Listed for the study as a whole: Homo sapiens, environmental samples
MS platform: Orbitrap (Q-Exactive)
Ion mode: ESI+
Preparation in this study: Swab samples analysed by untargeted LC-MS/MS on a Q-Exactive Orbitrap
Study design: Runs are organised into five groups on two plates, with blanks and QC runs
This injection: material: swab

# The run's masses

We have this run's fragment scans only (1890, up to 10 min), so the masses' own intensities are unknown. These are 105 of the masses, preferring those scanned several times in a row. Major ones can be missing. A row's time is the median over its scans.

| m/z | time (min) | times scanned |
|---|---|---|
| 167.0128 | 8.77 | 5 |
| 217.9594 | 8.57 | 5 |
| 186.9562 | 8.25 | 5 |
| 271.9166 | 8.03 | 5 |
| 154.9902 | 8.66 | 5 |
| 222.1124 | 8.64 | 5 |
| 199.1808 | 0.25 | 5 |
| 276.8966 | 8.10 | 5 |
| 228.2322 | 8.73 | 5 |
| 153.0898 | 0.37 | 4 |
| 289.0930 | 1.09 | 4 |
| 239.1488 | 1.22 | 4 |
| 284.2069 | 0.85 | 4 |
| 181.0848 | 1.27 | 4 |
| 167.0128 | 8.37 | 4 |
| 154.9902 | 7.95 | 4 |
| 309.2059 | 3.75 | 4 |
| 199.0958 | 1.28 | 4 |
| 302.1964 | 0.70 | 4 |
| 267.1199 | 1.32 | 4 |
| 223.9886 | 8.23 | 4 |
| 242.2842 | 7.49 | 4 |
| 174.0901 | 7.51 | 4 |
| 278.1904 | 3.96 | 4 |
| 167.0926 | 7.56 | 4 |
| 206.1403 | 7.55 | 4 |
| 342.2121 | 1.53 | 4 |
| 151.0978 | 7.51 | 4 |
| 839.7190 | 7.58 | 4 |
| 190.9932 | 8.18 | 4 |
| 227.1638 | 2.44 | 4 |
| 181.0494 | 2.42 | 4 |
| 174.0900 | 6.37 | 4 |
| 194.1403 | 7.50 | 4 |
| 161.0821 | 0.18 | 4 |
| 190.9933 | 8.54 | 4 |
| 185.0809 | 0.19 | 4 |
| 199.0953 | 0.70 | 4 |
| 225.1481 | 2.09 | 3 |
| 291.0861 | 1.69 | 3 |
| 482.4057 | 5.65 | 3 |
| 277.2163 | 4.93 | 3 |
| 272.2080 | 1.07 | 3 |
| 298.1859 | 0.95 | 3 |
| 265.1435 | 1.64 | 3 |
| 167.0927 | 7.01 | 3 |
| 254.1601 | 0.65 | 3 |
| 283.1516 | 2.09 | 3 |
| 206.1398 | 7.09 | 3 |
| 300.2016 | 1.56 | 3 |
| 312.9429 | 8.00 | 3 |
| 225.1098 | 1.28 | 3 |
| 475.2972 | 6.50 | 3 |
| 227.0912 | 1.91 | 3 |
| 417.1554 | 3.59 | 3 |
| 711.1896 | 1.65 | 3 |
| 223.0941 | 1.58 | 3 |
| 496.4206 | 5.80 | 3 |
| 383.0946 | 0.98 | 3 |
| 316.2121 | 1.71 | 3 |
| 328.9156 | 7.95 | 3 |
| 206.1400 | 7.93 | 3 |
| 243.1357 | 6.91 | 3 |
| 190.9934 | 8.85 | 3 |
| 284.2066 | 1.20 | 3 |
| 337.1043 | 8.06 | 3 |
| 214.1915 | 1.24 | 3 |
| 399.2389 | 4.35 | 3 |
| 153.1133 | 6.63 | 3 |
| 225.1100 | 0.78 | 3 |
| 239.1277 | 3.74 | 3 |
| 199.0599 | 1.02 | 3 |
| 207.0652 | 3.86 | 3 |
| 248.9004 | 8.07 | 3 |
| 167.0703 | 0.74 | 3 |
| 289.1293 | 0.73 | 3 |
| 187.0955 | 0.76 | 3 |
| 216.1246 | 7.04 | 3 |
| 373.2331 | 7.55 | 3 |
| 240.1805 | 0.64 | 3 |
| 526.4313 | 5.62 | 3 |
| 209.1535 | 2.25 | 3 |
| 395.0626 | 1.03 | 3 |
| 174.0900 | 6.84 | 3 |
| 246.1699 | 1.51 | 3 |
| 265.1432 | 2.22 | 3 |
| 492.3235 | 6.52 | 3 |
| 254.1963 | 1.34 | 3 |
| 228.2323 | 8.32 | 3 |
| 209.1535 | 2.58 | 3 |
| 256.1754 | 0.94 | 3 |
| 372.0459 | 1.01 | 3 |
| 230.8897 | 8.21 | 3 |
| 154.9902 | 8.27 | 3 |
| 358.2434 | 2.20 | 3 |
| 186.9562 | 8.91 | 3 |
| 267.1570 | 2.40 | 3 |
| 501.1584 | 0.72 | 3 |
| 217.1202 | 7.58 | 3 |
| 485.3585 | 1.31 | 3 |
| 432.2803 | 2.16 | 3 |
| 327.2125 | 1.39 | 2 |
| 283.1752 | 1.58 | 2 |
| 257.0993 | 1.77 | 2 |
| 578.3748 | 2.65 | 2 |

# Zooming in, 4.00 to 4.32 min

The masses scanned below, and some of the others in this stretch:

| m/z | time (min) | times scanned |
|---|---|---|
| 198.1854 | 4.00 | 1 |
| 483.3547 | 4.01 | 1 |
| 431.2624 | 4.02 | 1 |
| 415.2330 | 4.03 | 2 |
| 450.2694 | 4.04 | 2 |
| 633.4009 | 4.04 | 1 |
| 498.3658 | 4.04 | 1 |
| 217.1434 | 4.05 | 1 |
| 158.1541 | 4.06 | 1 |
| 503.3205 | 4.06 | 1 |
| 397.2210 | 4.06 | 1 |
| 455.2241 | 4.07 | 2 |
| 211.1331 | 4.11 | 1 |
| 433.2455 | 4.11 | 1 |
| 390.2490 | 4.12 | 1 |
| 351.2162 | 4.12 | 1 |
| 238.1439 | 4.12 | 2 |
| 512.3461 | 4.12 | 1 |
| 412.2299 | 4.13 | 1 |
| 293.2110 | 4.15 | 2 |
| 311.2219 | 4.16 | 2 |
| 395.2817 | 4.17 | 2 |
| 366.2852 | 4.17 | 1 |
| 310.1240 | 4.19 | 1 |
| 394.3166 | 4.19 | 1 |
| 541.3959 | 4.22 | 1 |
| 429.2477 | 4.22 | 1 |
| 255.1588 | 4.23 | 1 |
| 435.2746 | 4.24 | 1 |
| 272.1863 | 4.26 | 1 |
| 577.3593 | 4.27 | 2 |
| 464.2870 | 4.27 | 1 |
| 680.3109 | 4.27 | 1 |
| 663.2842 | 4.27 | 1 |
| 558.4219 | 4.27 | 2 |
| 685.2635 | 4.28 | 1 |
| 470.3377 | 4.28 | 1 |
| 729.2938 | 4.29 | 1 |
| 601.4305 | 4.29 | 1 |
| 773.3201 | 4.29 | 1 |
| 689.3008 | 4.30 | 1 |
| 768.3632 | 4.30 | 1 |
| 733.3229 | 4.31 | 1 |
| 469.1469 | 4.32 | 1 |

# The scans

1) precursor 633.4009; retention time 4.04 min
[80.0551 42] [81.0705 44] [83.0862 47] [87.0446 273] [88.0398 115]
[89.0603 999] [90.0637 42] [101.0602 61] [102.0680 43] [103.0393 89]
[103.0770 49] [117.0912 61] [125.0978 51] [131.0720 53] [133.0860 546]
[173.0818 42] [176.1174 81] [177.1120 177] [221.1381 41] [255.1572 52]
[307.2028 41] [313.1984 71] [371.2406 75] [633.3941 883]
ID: By mass alone: 117.0912 C6H13O2+, 103.0393 C4H7O3+, 101.0602 C5H9O2+, 89.0603 C4H9O2+, 88.0398 C3H6NO2+, 87.0446 C4H7O2+. Often a marker: 89.0603 (polyethylene glycol unit); isomers are possible.

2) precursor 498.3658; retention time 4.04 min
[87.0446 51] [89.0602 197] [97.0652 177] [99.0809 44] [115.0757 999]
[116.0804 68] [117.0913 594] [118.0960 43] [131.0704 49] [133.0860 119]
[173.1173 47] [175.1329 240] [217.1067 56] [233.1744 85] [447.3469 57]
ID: Likely formula C24H48O9 ([M+NH4]+, ion C24H52NO9+). Confidence 0.76.
Peak assignments: 87.0446 = C4H7O2+ | 89.0602 = C4H9O2+ | 97.0652 = C6H9O+ | 99.0809 = C6H11O+ | 115.0757 = C6H11O2+ | 117.0913 = C6H13O2+ | 131.0704 = C6H11O3+ | 173.1173 = C9H17O3+ | 175.1329 = C9H19O3+ | 217.1067 = C10H17O5+ | 233.1744 = C12H25O4+

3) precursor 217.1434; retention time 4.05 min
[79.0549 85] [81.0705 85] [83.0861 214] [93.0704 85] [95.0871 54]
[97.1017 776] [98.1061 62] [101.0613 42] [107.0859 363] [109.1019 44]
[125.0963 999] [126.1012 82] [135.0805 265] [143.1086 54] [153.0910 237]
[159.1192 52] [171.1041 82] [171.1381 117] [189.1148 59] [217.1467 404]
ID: [M+H]+ of C11H20O4; best candidate, uncertain: azelaic acid monoethyl ester, CCOC(=O)CCCCCCCC(=O)O. Confidence 0.54.
Candidates for C11H20O4 [M+H]+, with the chance of each: azelaic acid monoethyl ester, CCOC(=O)CCCCCCCC(=O)O: 0.54 | Undecanedioic acid, O=C(O)CCCCCCCCCC(=O)O: 0.03 | other: 0.43
Peak assignments: 79.0549 = C6H7+ | 81.0705 = C6H9+ | 83.0861 = C6H11+ | 93.0704 = C7H9+ | 97.1017 = C7H13+ | 107.0859 = C8H11+ | 109.1019 = C8H13+ | 125.0963 = C8H13O+ | 135.0805 = C9H11O+ | 153.0910 = C9H13O2+ | 171.1381 = C10H19O2+

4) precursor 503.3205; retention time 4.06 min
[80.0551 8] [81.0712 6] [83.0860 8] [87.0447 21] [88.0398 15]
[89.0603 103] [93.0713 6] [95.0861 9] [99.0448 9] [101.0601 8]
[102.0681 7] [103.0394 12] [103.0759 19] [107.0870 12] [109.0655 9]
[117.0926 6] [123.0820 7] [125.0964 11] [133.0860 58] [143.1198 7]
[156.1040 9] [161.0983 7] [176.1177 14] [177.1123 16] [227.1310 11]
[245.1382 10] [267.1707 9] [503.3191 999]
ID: Elutes with scan 2, and the two masses fit one molecule, C24H48O9, as [M+NH4]+ there and [M+Na]+ here. The ion is then C24H48NaO9+.
Peak assignments: 83.0860 = C6H11+ | 87.0447 = C4H7O2+ | 89.0603 = C4H9O2+ | 95.0861 = C7H11+ | 99.0448 = C5H7O2+ | 101.0601 = C5H9O2+ | 103.0394 = C4H7O3+ | 103.0759 = C5H11O2+ | 109.0655 = C7H9O+ | 125.0964 = C8H13O+ | 177.1123 = C8H17O4+ | 245.1382 = C12H21O5+ | 503.3191 = precursor

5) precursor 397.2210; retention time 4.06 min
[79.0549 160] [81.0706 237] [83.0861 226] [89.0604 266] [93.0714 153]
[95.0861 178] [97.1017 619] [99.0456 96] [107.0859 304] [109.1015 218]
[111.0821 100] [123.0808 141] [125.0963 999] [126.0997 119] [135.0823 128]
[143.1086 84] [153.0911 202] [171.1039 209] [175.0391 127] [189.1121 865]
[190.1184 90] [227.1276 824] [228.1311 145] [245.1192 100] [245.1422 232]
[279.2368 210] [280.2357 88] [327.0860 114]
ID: By mass alone: 125.0963 C8H13O+, 123.0808 C8H11O+, 109.1015 C8H13+, 107.0859 C8H11+, 97.1017 C7H13+, 95.0861 C7H11+, 89.0604 C4H9O2+, 83.0861 C6H11+, 81.0706 C6H9+, 79.0549 C6H7+. Often a marker: 89.0604 (polyethylene glycol unit); isomers are possible.

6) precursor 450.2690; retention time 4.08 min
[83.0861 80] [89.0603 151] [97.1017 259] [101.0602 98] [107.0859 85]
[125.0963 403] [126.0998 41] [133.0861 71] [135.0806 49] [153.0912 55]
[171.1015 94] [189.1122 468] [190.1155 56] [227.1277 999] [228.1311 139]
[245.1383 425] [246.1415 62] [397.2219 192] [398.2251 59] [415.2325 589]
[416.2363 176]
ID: Tentative composition C21H40NO9+.
Peak assignments: 83.0861 = C6H11+ | 89.0603 = C4H9O2+ | 97.1017 = C7H13+ | 101.0602 = C5H9O2+ | 107.0859 = C8H11+ | 125.0963 = C8H13O+ | 135.0806 = C9H11O+ | 153.0912 = C9H13O2+ | 171.1015 = C9H15O3+ | 189.1122 = C9H17O4+ | 227.1277 = C12H19O4+ | 245.1383 = C12H21O5+ | 397.2219 = C21H33O7+ | 415.2325 = C21H35O8+

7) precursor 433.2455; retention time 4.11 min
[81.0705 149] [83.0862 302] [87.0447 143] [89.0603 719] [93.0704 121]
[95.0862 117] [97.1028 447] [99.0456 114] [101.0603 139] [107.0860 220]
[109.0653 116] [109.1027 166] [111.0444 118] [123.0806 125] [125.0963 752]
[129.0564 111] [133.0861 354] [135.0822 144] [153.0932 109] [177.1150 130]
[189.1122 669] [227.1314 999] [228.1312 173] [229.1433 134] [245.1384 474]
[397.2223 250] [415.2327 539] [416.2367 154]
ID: Composition C21H37O9+; not identified further. Confidence 0.95.
Peak assignments: 81.0705 = C6H9+ | 83.0862 = C6H11+ | 87.0447 = C4H7O2+ | 89.0603 = C4H9O2+ | 93.0704 = C7H9+ | 95.0862 = C7H11+ | 101.0603 = C5H9O2+ | 107.0860 = C8H11+ | 109.0653 = C7H9O+ | 111.0444 = C6H7O2+ | 123.0806 = C8H11O+ | 125.0963 = C8H13O+ | 189.1122 = C9H17O4+ | 229.1433 = C12H21O4+ | 245.1384 = C12H21O5+ | 397.2223 = C21H33O7+ | 415.2327 = C21H35O8+

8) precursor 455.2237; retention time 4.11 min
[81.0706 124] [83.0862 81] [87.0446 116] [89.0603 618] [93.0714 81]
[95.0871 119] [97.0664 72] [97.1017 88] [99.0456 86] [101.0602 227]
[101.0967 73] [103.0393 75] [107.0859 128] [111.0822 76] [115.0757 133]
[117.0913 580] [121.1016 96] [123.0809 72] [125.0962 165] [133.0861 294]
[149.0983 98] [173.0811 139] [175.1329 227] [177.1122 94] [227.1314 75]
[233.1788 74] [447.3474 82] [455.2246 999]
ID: By mass alone: 123.0809 C8H11O+, 121.1016 C9H13+, 117.0913 C6H13O2+, 115.0757 C6H11O2+, 107.0859 C8H11+, 103.0393 C4H7O3+, 101.0967 C6H13O+, 101.0602 C5H9O2+, 97.1017 C7H13+, 89.0603 C4H9O2+, 87.0446 C4H7O2+, 83.0862 C6H11+, 81.0706 C6H9+. Often a marker: 89.0603 (polyethylene glycol unit); isomers are possible.

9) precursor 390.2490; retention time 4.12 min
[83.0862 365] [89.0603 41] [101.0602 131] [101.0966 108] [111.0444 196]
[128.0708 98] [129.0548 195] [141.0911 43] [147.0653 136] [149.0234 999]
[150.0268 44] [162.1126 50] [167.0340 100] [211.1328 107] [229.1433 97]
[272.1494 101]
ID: By mass alone: 129.0548 C6H9O3+, 128.0708 C6H10NO2+, 111.0444 C6H7O2+, 101.0966 C6H13O+, 101.0602 C5H9O2+, 83.0862 C6H11+.

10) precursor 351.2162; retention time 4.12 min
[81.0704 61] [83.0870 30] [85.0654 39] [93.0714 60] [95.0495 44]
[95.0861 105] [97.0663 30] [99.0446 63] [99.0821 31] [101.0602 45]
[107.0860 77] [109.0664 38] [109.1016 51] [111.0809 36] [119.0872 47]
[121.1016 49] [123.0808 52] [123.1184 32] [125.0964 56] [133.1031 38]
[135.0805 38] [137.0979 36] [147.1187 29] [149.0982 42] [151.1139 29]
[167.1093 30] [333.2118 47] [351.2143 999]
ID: By mass alone: 125.0964 C8H13O+, 123.0808 C8H11O+, 121.1016 C9H13+, 111.0809 C7H11O+, 109.1016 C8H13+, 107.0860 C8H11+, 101.0602 C5H9O2+, 99.0446 C5H7O2+, 95.0861 C7H11+, 95.0495 C6H7O+, 85.0654 C5H9O+, 81.0704 C6H9+.

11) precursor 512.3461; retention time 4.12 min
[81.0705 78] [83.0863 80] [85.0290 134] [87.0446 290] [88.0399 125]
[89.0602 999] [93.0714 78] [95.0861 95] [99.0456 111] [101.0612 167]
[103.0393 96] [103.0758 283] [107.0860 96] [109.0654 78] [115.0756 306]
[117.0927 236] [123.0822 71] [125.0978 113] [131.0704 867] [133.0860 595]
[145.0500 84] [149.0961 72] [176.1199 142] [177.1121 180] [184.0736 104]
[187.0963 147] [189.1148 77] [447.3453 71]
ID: By mass alone: 115.0756 C6H11O2+, 109.0654 C7H9O+, 107.0860 C8H11+, 103.0758 C5H11O2+, 103.0393 C4H7O3+, 95.0861 C7H11+, 89.0602 C4H9O2+, 88.0399 C3H6NO2+, 87.0446 C4H7O2+, 85.0290 C4H5O2+, 83.0863 C6H11+, 81.0705 C6H9+. Often a marker: 89.0602 (polyethylene glycol unit); isomers are possible.

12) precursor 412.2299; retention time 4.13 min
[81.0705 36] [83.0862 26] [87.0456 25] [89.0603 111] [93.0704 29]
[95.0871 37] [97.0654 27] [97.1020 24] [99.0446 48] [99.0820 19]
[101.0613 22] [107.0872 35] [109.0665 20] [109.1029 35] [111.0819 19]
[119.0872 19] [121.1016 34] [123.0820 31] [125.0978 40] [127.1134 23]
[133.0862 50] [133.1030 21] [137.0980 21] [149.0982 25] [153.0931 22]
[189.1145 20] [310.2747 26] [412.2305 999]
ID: Ranked ion formulas (unconfirmed): C19H33F3NO5+, score 0.11. By mass alone: 121.1016 C9H13+, 99.0446 C5H7O2+, 97.1020 C7H13+, 97.0654 C6H9O+, 93.0704 C7H9+, 89.0603 C4H9O2+, 83.0862 C6H11+, 81.0705 C6H9+. Often a marker: 89.0603 (polyethylene glycol unit); isomers are possible.

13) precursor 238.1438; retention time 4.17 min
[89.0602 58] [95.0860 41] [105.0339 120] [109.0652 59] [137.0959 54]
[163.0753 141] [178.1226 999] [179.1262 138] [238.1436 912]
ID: Composition C13H20NO3+; not identified further. Confidence 1.00.
Peak assignments: 95.0860 = C7H11+ | 105.0339 = C7H5O+ | 109.0652 = C7H9O+ | 137.0959 = C9H13O+ | 163.0753 = C10H11O2+ | 178.1226 = C11H16NO+ | 238.1436 = precursor

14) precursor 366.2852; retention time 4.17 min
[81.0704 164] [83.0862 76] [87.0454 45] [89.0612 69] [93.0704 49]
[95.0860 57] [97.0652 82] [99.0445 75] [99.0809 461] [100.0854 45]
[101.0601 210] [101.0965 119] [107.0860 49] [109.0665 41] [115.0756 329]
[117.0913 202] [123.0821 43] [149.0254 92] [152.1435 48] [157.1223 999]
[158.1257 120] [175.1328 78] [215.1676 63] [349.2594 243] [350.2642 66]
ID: Likely formula C18H36O6 ([M+NH4]+, ion C18H40NO6+). Confidence 0.92.
Candidates for C18H36O6 [M+NH4]+, with the chance of each: CC1COC(C)COC(C)COC(C)COC(C)COC(C)CO1: 0.07 | 1,5,9,13,17,21-hexaoxacyclotetracosane, C1COCCCOCCCOCCCOCCCOCCCOC1: 0.04 | C=CCOCC(C)OCC(C)OCC(C)OCC(C)OCC(C)O: 0.04 | other: 0.85
Peak assignments: 81.0704 = C6H9+ | 83.0862 = C6H11+ | 93.0704 = C7H9+ | 95.0860 = C7H11+ | 97.0652 = C6H9O+ | 99.0445 = C5H7O2+ | 99.0809 = C6H11O+ | 101.0601 = C5H9O2+ | 101.0965 = C6H13O+ | 107.0860 = C8H11+ | 115.0756 = C6H11O2+ | 117.0913 = C6H13O2+ | 152.1435 = C10H18N+ | 157.1223 = C9H17O2+ | 175.1328 = C9H19O3+ | 349.2594 = C18H37O6+

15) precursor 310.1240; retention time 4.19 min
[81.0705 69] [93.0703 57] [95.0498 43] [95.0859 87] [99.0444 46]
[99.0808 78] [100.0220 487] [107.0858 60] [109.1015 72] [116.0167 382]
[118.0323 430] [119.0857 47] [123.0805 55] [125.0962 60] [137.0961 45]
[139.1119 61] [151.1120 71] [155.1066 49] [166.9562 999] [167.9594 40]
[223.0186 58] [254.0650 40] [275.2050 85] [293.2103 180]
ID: By mass alone: 151.1120 C10H15O+, 109.1015 C8H13+, 107.0858 C8H11+, 99.0808 C6H11O+, 95.0859 C7H11+, 93.0703 C7H9+, 81.0705 C6H9+.

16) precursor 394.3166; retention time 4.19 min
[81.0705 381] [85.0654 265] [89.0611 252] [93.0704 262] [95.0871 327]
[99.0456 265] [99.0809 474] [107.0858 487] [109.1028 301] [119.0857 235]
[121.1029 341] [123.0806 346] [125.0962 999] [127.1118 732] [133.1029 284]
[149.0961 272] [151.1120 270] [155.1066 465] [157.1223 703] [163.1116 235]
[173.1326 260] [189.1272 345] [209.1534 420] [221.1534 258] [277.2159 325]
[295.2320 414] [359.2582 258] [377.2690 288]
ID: Ranked ion formulas (unconfirmed): C20H44NO6+, score 0.71. If C20H44NO6+: fragments: 277.2159 C18H29O2+, 209.1534 C13H21O2+, 189.1272 C13H17O+, 173.1326 C13H17+, 163.1116 C11H15O+, 157.1223 C9H17O2+, 155.1066 C9H15O2+, 151.1120 C10H15O+, 149.0961 C10H13O+, 127.1118 C8H15O+, 125.0962 C8H13O+, 123.0806 C8H11O+, 119.0857 C9H11+, 107.0858 C8H11+, 99.0809 C6H11O+, 93.0704 C7H9+, 85.0654 C5H9O+, 81.0705 C6H9+.

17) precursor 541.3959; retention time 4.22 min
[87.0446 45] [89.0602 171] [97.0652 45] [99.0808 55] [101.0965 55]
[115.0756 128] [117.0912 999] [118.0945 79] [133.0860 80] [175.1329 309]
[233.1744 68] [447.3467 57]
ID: [M+H]+ of C27H56O10; a weak lead is PPG (9), CC(O)COC(C)COC(C)COC(C)COC(C)COC(C)COC(C)COC(C)COC(C)CO or something close to it. Confidence 0.66.
Candidates for C27H56O10 [M+H]+, with the chance of each: PPG (9), CC(O)COC(C)COC(C)COC(C)COC(C)COC(C)COC(C)COC(C)COC(C)CO: 0.33 | other: 0.67
Peak assignments: 87.0446 = C4H7O2+ | 89.0602 = C4H9O2+ | 97.0652 = C6H9O+ | 99.0808 = C6H11O+ | 101.0965 = C6H13O+ | 115.0756 = C6H11O2+ | 117.0912 = C6H13O2+ | 175.1329 = C9H19O3+ | 233.1744 = C12H25O4+

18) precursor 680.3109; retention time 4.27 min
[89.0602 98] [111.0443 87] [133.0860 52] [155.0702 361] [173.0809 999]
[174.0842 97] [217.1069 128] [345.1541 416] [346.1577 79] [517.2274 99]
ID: Likely formula C30H46O16 ([M+NH4]+, ion C30H50NO16+). Confidence 0.91. Class: Carboxylic acids and derivatives.
Candidates for C30H46O16 [M+NH4]+, with the chance of each: O=C(O)CCCCC(=O)OCCOC(=O)CCCCC(=O)OCCOC(=O)CCCCC(=O)OCCOC(=O)CCCCC(=O)O (in silico): 0.19 | other: 0.81
Peak assignments: 89.0602 = C4H9O2+ | 111.0443 = C6H7O2+ | 155.0702 = C8H11O3+ | 173.0809 = C8H13O4+ | 217.1069 = C10H17O5+ | 345.1541 = C16H25O8+ | 517.2274 = C24H37O12+

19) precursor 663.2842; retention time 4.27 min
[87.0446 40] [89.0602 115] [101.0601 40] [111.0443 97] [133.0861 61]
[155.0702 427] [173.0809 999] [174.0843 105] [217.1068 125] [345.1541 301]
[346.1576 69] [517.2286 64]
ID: Elutes with scan 18, and together they fit one molecule, C30H46O16, as [M+NH4]+ there and [M+H]+ here. So this ion is probably C30H47O16+.
Peak assignments: 87.0446 = C4H7O2+ | 89.0602 = C4H9O2+ | 101.0601 = C5H9O2+ | 111.0443 = C6H7O2+ | 155.0702 = C8H11O3+ | 173.0809 = C8H13O4+ | 217.1068 = C10H17O5+ | 345.1541 = C16H25O8+ | 517.2286 = C24H37O12+

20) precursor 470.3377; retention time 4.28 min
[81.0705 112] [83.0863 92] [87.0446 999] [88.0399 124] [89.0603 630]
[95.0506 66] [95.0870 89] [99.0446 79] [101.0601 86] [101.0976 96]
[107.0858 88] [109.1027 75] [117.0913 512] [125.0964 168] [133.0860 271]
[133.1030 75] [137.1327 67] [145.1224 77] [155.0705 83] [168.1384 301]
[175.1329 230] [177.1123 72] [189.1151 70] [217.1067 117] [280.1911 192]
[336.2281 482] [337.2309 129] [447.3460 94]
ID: By mass alone: 137.1327 C10H17+, 125.0964 C8H13O+, 117.0913 C6H13O2+, 107.0858 C8H11+, 101.0601 C5H9O2+, 99.0446 C5H7O2+, 89.0603 C4H9O2+, 88.0399 C3H6NO2+, 87.0446 C4H7O2+, 83.0863 C6H11+, 81.0705 C6H9+. Often a marker: 89.0603 (polyethylene glycol unit); isomers are possible.

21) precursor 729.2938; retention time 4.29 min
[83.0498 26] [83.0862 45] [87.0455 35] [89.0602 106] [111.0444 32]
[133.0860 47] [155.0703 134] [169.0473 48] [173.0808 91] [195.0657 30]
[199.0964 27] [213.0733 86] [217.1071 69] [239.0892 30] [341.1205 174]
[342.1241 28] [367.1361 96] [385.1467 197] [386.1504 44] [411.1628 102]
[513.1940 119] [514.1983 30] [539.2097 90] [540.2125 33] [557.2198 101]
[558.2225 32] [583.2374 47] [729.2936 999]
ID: Likely formula C32H50O17 ([M+Na]+, ion C32H50NaO17+). Confidence 0.94.
Peak assignments: 83.0498 = C5H7O+ | 83.0862 = C6H11+ | 89.0602 = C4H9O2+ | 111.0444 = C6H7O2+ | 155.0703 = C8H11O3+ | 169.0473 = C6H10NaO4+ | 173.0808 = C8H13O4+ | 195.0657 = C10H11O4+ | 199.0964 = C10H15O4+ | 213.0733 = C8H14NaO5+ | 217.1071 = C10H17O5+ | 239.0892 = C10H16NaO5+ | 341.1205 = C14H22NaO8+ | 367.1361 = C16H24NaO8+ | 385.1467 = C16H26NaO9+ | 411.1628 = C18H28NaO9+ | 513.1940 = C22H34NaO12+ | 539.2097 = C24H36NaO12+ | 557.2198 = C24H38NaO13+ | 583.2374 = C26H40NaO13+ | 729.2936 = precursor

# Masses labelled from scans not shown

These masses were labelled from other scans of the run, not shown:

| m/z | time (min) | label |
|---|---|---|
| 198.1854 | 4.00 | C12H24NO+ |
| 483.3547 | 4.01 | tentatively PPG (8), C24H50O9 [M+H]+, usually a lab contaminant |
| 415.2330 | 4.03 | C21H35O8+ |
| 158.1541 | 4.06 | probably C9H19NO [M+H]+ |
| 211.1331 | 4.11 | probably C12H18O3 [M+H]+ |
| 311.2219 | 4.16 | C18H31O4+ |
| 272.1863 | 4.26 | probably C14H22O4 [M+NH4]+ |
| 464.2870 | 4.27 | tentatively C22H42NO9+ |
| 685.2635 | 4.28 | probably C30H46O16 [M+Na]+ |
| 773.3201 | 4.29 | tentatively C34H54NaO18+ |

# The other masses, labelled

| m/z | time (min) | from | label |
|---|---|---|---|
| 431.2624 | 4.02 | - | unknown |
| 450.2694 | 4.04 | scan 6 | tentatively C21H40NO9+ |
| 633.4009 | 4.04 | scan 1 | unknown |
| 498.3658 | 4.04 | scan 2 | probably C24H48O9 [M+NH4]+ |
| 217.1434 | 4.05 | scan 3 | tentatively azelaic acid monoethyl ester, C11H20O4 [M+H]+ |
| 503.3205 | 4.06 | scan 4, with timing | probably [M+Na]+ of the molecule that gives 498.3658 (C24H48O9) |
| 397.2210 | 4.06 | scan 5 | unknown |
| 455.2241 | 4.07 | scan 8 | unknown |
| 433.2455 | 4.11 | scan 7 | C21H37O9+ |
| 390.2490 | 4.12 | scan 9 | unknown |
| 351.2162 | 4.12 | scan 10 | unknown |
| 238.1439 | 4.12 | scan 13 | C13H20NO3+ |
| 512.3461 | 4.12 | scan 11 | unknown |
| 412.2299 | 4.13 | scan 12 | unknown |
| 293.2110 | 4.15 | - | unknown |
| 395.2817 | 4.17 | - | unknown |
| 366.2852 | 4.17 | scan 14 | probably C18H36O6 [M+NH4]+ |
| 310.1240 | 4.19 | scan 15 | unknown |
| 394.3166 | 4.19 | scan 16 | unknown |
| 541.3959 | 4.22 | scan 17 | tentatively PPG (9) or an isomer, C27H56O10 [M+H]+, usually a lab contaminant |
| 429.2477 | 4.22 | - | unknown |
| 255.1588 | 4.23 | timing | probably [M+H]+ of the molecule that gives 272.1863 (C14H22O4) |
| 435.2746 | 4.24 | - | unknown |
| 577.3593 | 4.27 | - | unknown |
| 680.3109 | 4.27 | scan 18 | probably C30H46O16 [M+NH4]+ |
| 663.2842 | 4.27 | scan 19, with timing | probably [M+H]+ of the molecule that gives 680.3109 (C30H46O16) |
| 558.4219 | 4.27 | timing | probably [M+NH4]+ of the molecule that gives 541.3959 (tentatively PPG (9) or an isomer), usually a lab contaminant |
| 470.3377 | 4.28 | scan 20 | unknown |
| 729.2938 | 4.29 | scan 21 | probably C32H50O17 [M+Na]+ |
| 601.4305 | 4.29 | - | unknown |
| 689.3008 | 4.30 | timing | probably [M+H-H2O]+ of the molecule that gives 729.2938 (C32H50O17) |
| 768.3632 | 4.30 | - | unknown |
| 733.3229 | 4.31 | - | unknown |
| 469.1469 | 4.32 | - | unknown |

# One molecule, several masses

- At 4.04 min, 2 masses probably come from one molecule, C24H48O9: 498.3658 [M+NH4]+ and 503.3205 [M+Na]+.
- At 4.22 min, 2 masses probably come from one molecule, tentatively PPG (9) or an isomer (C27H56O10), usually a lab contaminant: 541.3959 [M+H]+ and 558.4219 [M+NH4]+.
- At 4.26 min, 2 masses probably come from one molecule, C14H22O4: 272.1863 [M+NH4]+ and 255.1588 [M+H]+.
- At 4.27 min, 2 masses probably come from one molecule, C30H46O16: 680.3109 [M+NH4]+ and 663.2842 [M+H]+.
- At 4.29 min, 2 masses probably come from one molecule, C32H50O17: 729.2938 [M+Na]+ and 689.3008 [M+H-H2O]+.